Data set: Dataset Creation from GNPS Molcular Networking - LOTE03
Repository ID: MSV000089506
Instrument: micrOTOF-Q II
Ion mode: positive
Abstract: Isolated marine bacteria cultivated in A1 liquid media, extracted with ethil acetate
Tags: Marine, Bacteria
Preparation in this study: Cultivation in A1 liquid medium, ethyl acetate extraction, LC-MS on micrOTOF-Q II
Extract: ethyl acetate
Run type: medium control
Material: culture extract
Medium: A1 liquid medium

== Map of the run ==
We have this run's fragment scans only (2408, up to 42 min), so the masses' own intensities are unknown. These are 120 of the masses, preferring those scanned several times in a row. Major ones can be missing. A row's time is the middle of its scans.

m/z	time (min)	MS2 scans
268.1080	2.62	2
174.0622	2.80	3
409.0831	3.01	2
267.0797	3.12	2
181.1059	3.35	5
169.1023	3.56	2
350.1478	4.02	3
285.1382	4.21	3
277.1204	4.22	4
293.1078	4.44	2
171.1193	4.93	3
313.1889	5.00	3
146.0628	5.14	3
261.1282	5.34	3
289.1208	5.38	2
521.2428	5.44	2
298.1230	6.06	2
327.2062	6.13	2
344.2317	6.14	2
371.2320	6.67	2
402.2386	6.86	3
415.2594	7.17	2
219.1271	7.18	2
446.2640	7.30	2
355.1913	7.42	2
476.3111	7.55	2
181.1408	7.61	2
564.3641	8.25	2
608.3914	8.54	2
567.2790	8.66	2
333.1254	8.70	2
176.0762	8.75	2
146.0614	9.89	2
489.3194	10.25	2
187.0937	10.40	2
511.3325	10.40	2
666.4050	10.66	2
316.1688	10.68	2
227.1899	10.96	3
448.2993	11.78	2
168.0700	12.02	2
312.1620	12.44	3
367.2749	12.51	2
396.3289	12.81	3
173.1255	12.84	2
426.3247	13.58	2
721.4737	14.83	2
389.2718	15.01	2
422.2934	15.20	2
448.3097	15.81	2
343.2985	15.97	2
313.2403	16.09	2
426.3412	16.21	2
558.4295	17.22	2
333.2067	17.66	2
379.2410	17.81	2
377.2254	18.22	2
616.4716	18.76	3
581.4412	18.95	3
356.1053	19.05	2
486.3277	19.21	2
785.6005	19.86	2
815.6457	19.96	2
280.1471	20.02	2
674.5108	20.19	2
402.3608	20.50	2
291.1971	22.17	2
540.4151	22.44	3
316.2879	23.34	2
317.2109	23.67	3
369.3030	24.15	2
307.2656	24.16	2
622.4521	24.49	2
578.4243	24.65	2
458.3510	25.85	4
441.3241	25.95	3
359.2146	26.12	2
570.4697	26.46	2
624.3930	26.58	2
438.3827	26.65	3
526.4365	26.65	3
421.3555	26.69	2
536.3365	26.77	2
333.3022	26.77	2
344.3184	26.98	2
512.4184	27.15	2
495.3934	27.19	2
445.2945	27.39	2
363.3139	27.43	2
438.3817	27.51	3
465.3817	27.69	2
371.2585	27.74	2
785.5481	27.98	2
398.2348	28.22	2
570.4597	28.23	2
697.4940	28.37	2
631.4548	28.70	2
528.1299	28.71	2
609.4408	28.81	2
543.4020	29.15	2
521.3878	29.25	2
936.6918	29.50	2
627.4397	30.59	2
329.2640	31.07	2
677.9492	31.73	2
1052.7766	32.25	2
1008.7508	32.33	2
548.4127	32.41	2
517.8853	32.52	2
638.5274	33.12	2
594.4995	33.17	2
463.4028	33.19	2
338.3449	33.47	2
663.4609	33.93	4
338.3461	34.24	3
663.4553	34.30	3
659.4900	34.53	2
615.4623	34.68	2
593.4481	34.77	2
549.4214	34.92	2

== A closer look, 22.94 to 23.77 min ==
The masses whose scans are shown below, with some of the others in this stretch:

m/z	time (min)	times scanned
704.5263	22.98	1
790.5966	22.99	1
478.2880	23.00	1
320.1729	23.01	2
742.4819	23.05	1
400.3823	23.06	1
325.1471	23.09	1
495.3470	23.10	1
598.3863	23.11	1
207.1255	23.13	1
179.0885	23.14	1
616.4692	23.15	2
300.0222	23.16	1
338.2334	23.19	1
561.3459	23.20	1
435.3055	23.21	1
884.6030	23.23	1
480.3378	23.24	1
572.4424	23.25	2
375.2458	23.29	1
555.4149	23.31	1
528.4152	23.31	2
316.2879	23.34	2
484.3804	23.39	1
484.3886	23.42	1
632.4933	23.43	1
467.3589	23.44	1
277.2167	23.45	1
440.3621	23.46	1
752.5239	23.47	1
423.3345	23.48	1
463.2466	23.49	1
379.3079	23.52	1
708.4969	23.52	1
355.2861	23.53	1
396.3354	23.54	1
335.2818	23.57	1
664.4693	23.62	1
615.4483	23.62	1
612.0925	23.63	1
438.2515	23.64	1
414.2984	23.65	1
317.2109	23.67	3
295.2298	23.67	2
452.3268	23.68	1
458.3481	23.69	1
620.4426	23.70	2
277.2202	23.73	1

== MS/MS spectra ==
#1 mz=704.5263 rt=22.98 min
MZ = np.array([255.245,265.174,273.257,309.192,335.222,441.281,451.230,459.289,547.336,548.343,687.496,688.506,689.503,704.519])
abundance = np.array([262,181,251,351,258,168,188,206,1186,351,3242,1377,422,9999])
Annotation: Neutral losses: NH3 to 687.496. Candidate ion formulas, none certain: C40H70N3O7+ 0.40.

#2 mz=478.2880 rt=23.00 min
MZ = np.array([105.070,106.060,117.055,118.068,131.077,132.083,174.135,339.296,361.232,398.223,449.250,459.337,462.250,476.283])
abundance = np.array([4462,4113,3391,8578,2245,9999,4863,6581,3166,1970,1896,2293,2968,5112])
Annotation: Small ions: 117.055 C5H9O3+, 105.070 C8H9+.

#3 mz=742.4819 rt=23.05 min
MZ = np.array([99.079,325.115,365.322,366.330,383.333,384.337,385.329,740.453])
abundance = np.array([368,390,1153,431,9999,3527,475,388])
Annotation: C39H68NO12+; most likely C39H64O12 as [M+NH4]+. No structure assigned. (p = 0.83).
Possible structures for C39H64O12 [M+NH4]+ (probability): 0.24 1-Hydroxyvitamin D3 cellobioside, C=C1C(=CC=C2CCCC3(C)C2CCC3C(C)CCCC(C)C)CC(OC2OC(CO)C(OC3OC(CO)C(O)C(O)C3O)C(O)C2O)CC1O; 0.76 other

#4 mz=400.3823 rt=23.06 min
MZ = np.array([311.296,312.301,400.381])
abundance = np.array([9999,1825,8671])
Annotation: [M]+ of C24H50NO3; a weak lead is 2-hydroxyethyl-dimethyl-(2-octadecanoyloxyethyl)azanium, CCCCCCCCCCCCCCCCCC(=O)OCC[N+](C)(C)CCO or something close to it. (p = 0.59)

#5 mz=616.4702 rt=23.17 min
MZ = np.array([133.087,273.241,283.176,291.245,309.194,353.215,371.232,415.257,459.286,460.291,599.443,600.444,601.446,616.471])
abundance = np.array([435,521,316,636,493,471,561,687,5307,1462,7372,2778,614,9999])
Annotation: Ion C34H63N3NaO5+; neutral C34H63N3O5, RDBE 5; structure open.

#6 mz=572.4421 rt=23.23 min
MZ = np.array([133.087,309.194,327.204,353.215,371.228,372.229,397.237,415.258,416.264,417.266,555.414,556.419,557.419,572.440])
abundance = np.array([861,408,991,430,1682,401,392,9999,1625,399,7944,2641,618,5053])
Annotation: Neutral losses: NH3 to 555.414. Small ions: 133.087 C6H13O3+.

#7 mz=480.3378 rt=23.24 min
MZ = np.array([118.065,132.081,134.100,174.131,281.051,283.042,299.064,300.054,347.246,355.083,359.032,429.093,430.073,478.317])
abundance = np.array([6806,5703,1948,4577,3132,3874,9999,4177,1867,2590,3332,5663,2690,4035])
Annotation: Small ions: 132.081 C9H10N+.

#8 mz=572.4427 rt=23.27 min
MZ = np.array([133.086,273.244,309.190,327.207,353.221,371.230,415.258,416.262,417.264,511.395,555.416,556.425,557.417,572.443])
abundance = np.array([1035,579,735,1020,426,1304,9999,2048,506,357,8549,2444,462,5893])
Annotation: Unassigned.

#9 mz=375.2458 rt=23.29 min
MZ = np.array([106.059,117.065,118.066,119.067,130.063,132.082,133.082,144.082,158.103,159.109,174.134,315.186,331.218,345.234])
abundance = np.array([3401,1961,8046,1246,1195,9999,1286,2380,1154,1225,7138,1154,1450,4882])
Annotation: Neutral losses: CH2O to 345.234. Small ions: 132.082 C9H10N+, 118.066 C8H8N+, 117.065 C4H9N2O2+.

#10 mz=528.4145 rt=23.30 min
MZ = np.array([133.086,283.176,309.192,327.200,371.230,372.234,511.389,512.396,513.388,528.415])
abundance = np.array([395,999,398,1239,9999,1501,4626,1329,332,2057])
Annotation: Unassigned.

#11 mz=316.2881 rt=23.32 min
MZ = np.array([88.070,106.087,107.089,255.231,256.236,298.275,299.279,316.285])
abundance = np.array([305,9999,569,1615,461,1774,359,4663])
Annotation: Neutral losses: H2O to 298.275. Likely N,N-bis(2-hydroxyethyl)tetradecanamide, CCCCCCCCCCCCCC(=O)N(CCO)CCO or a close isomer (C18H37NO3, [M+H]+). (p = 0.74) Likely class: Fatty Acyls.

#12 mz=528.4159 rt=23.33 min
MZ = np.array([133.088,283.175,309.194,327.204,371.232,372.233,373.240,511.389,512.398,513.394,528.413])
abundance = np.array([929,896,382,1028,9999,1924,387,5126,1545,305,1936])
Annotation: Not annotated.

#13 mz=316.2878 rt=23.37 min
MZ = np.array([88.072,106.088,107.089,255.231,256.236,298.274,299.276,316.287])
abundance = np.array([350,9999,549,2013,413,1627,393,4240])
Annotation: Neutral losses: H2O to 298.274. Ion formula probably C18H38NO3+. This spectrum alone may not be enough to confirm it. Some main peaks are unassigned, so the spectrum may be mixed.

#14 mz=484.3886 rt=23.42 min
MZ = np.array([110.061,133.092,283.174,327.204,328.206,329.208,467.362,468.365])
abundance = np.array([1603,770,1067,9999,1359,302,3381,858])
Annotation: C24H54NO8+; most likely C24H50O8 as [M+NH4]+. No structure assigned. (p = 0.93). Likely class: Organooxygen compounds.
Possible structures for C24H50O8 [M+NH4]+ (probability): 0.49 CCCCCCCCCCOCCOCCOCCOCCOCCOCCOCCO; 0.10 CC(C)CCCCCCCOCCOCCOCCOCCOCCOCCOCCO; 0.41 other

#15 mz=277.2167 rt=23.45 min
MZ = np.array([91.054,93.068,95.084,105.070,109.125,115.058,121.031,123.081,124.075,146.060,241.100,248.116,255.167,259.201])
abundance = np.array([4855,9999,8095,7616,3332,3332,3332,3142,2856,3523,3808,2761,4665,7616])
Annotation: Ion formula probably C18H29O2+. May be an in-source fragment. Some main peaks are unassigned, so the spectrum may be mixed.

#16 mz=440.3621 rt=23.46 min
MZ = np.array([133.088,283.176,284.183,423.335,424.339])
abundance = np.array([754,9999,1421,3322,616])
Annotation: Neutral losses: NH3 to 423.335. C22H50NO7+; most likely C22H46O7 as [M+NH4]+. No structure assigned. (p = 0.87). Likely class: Organooxygen compounds.
Possible structures for C22H46O7 [M+NH4]+ (probability): 0.24 CCCCCCCCCCOCCOCCOCCOCCOCCOCCO; 0.03 CCCCCCCCC(C)OCCOCCOCCOCCOCCOCCO (in silico); 0.73 other

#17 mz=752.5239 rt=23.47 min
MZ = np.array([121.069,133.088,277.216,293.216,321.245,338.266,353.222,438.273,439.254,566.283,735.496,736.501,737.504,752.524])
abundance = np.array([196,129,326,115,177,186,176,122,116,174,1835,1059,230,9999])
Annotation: Neutral losses: NH3 to 735.496.

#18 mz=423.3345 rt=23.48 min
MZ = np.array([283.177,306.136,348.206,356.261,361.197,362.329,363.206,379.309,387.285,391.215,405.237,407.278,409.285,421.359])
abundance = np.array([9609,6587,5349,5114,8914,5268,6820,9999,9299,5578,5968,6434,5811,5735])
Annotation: Appears at about the same time as scan 16, and the two masses fit one molecule, C22H46O7, as [M+NH4]+ there and [M+H]+ here. So this ion is probably C22H47O7+.

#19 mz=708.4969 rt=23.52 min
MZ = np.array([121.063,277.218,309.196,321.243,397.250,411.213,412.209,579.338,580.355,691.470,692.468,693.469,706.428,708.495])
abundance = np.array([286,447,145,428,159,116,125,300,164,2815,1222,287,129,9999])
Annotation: Assigned ions: 579.338 C28H51O12+, 321.243 C20H33O3+, 277.218 C18H29O2+. Ion formula probably C36H70NO12+.

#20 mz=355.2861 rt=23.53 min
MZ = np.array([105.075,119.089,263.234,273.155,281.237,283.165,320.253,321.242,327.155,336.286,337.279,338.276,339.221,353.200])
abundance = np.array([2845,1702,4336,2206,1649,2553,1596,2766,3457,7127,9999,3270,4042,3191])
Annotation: Ion formula probably C21H39O4+. This spectrum alone may not be enough to confirm it. Some main peaks are unassigned, so the spectrum may be mixed.

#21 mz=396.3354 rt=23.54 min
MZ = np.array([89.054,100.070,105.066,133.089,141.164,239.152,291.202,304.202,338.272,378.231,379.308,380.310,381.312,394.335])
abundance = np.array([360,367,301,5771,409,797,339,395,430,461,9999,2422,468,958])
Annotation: Not annotated.

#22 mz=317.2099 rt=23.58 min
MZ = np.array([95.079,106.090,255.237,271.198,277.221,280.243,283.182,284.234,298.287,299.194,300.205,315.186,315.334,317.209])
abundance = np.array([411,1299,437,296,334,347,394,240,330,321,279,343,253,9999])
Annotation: The ion is C18H30NaO3+. Another ion of the same compound would help confirm this.

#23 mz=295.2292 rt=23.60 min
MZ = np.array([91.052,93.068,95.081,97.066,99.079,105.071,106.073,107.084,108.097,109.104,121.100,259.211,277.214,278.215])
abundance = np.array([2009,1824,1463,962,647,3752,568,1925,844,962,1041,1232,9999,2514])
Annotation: C18H31O3+; most likely C18H30O3 as [M+H]+. No structure assigned.

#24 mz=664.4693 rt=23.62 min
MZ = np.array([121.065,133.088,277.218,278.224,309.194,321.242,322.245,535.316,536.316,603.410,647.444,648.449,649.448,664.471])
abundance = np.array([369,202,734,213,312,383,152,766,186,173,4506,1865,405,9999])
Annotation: Candidate ion formulas, none certain: C40H62N3O5+ 0.09.

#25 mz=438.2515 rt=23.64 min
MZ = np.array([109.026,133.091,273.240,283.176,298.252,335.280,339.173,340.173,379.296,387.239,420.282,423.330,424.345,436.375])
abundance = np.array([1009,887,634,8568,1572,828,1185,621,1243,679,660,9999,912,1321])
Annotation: Ion formula probably C23H36NO7+.

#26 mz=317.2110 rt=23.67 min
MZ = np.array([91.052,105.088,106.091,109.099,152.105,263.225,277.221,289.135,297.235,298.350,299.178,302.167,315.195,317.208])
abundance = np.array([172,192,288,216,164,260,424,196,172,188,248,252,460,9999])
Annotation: Ion formula probably C18H30NaO3+.

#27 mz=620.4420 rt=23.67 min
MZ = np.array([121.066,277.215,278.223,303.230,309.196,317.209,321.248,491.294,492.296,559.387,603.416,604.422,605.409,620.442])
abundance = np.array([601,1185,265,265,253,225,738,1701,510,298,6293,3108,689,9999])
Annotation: Ion formula probably C32H62NO10+.

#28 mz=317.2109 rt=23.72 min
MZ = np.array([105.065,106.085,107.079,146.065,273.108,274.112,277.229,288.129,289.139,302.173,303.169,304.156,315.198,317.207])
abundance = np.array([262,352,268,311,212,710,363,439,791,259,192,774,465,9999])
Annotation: The ion is C18H30NaO3+. Another ion of the same compound would help confirm this.

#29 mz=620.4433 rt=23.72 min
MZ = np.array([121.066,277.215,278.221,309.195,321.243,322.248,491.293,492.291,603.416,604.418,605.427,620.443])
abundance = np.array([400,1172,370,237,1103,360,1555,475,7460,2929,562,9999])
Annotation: Small ions: 121.066 C8H9O+.

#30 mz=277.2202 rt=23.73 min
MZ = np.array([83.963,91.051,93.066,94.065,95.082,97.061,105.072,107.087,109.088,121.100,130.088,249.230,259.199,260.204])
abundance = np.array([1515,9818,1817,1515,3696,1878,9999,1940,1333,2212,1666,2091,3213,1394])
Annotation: Unknown.

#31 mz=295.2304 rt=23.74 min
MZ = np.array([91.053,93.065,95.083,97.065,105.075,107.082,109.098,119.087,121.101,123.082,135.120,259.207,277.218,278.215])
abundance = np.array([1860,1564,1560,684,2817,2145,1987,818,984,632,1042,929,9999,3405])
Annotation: Neutral losses: H2O to 277.218. The ion is C18H31O3+. Some main peaks are unassigned, so the spectrum may be mixed.

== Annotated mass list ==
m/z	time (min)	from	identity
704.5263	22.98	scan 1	unlabelled
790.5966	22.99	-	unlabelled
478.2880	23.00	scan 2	unlabelled
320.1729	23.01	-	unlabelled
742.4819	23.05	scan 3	probably C39H64O12 [M+NH4]+
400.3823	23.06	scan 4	tentatively 2-hydroxyethyl-dimethyl-(2-octadecanoyloxyethyl)azanium or an isomer, C24H50NO3 [M]+, usually a lab contaminant
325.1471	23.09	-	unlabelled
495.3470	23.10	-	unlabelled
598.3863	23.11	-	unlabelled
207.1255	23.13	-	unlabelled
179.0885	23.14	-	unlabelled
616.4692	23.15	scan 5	C34H63N3NaO5+
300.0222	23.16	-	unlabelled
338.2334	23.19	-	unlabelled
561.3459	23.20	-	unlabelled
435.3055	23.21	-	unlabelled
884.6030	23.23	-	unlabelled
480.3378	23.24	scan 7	unlabelled
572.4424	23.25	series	likely a PEG-type polymer or detergent, in a series with steps of C2H4O
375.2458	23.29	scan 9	unlabelled
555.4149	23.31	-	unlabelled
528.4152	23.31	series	likely a PEG-type polymer or detergent, in a series with steps of C2H4O
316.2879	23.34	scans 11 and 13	likely N,N-bis(2-hydroxyethyl)tetradecanamide or an isomer, C18H37NO3 [M+H]+, usually a lab contaminant
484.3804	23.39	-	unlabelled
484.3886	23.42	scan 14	probably C24H50O8 [M+NH4]+, in a PEG-type series, so probably a contaminant
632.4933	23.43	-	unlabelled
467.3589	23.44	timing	probably [M+H]+ of the molecule that gives 484.3886 (C24H50O8), in a PEG-type series, so probably a contaminant
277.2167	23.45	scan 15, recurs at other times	tentatively C18H29O2+ (the spectrum may be mixed) (perhaps background, or a peak's tail)
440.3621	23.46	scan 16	probably C22H46O7 [M+NH4]+, in a PEG-type series, so probably a contaminant
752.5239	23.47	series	likely a PEG-type polymer or detergent, in a series with steps of C2H4O
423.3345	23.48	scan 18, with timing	probably [M+H]+ of the molecule that gives 440.3621 (C22H46O7), in a PEG-type series, so probably a contaminant
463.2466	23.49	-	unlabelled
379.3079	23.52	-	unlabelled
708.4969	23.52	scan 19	tentatively C36H70NO12+, in a PEG-type series, so probably a contaminant
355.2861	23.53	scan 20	tentatively C21H39O4+ (the spectrum may be mixed)
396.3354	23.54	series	likely a PEG-type polymer or detergent, in a series with steps of C2H4O
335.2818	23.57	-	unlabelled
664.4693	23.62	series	likely a PEG-type polymer or detergent, in a series with steps of C2H4O
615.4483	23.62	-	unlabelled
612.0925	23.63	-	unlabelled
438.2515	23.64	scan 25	tentatively C23H36NO7+
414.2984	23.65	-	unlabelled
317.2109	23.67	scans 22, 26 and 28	probably C18H30NaO3+
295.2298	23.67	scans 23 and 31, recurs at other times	probably C18H30O3 [M+H]+ (perhaps background, or a peak's tail)
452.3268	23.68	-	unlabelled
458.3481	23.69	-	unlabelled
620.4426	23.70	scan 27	tentatively C32H62NO10+, in a PEG-type series, so probably a contaminant
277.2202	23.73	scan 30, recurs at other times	unlabelled (perhaps background, or a peak's tail)

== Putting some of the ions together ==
- At 23.42 min, 2 masses probably come from one molecule, C24H50O8, in a PEG-type series, so probably a contaminant: 484.3886 [M+NH4]+ and 467.3589 [M+H]+.
- At 23.46 min, 2 masses probably come from one molecule, C22H46O7, in a PEG-type series, so probably a contaminant: 440.3621 [M+NH4]+ and 423.3345 [M+H]+.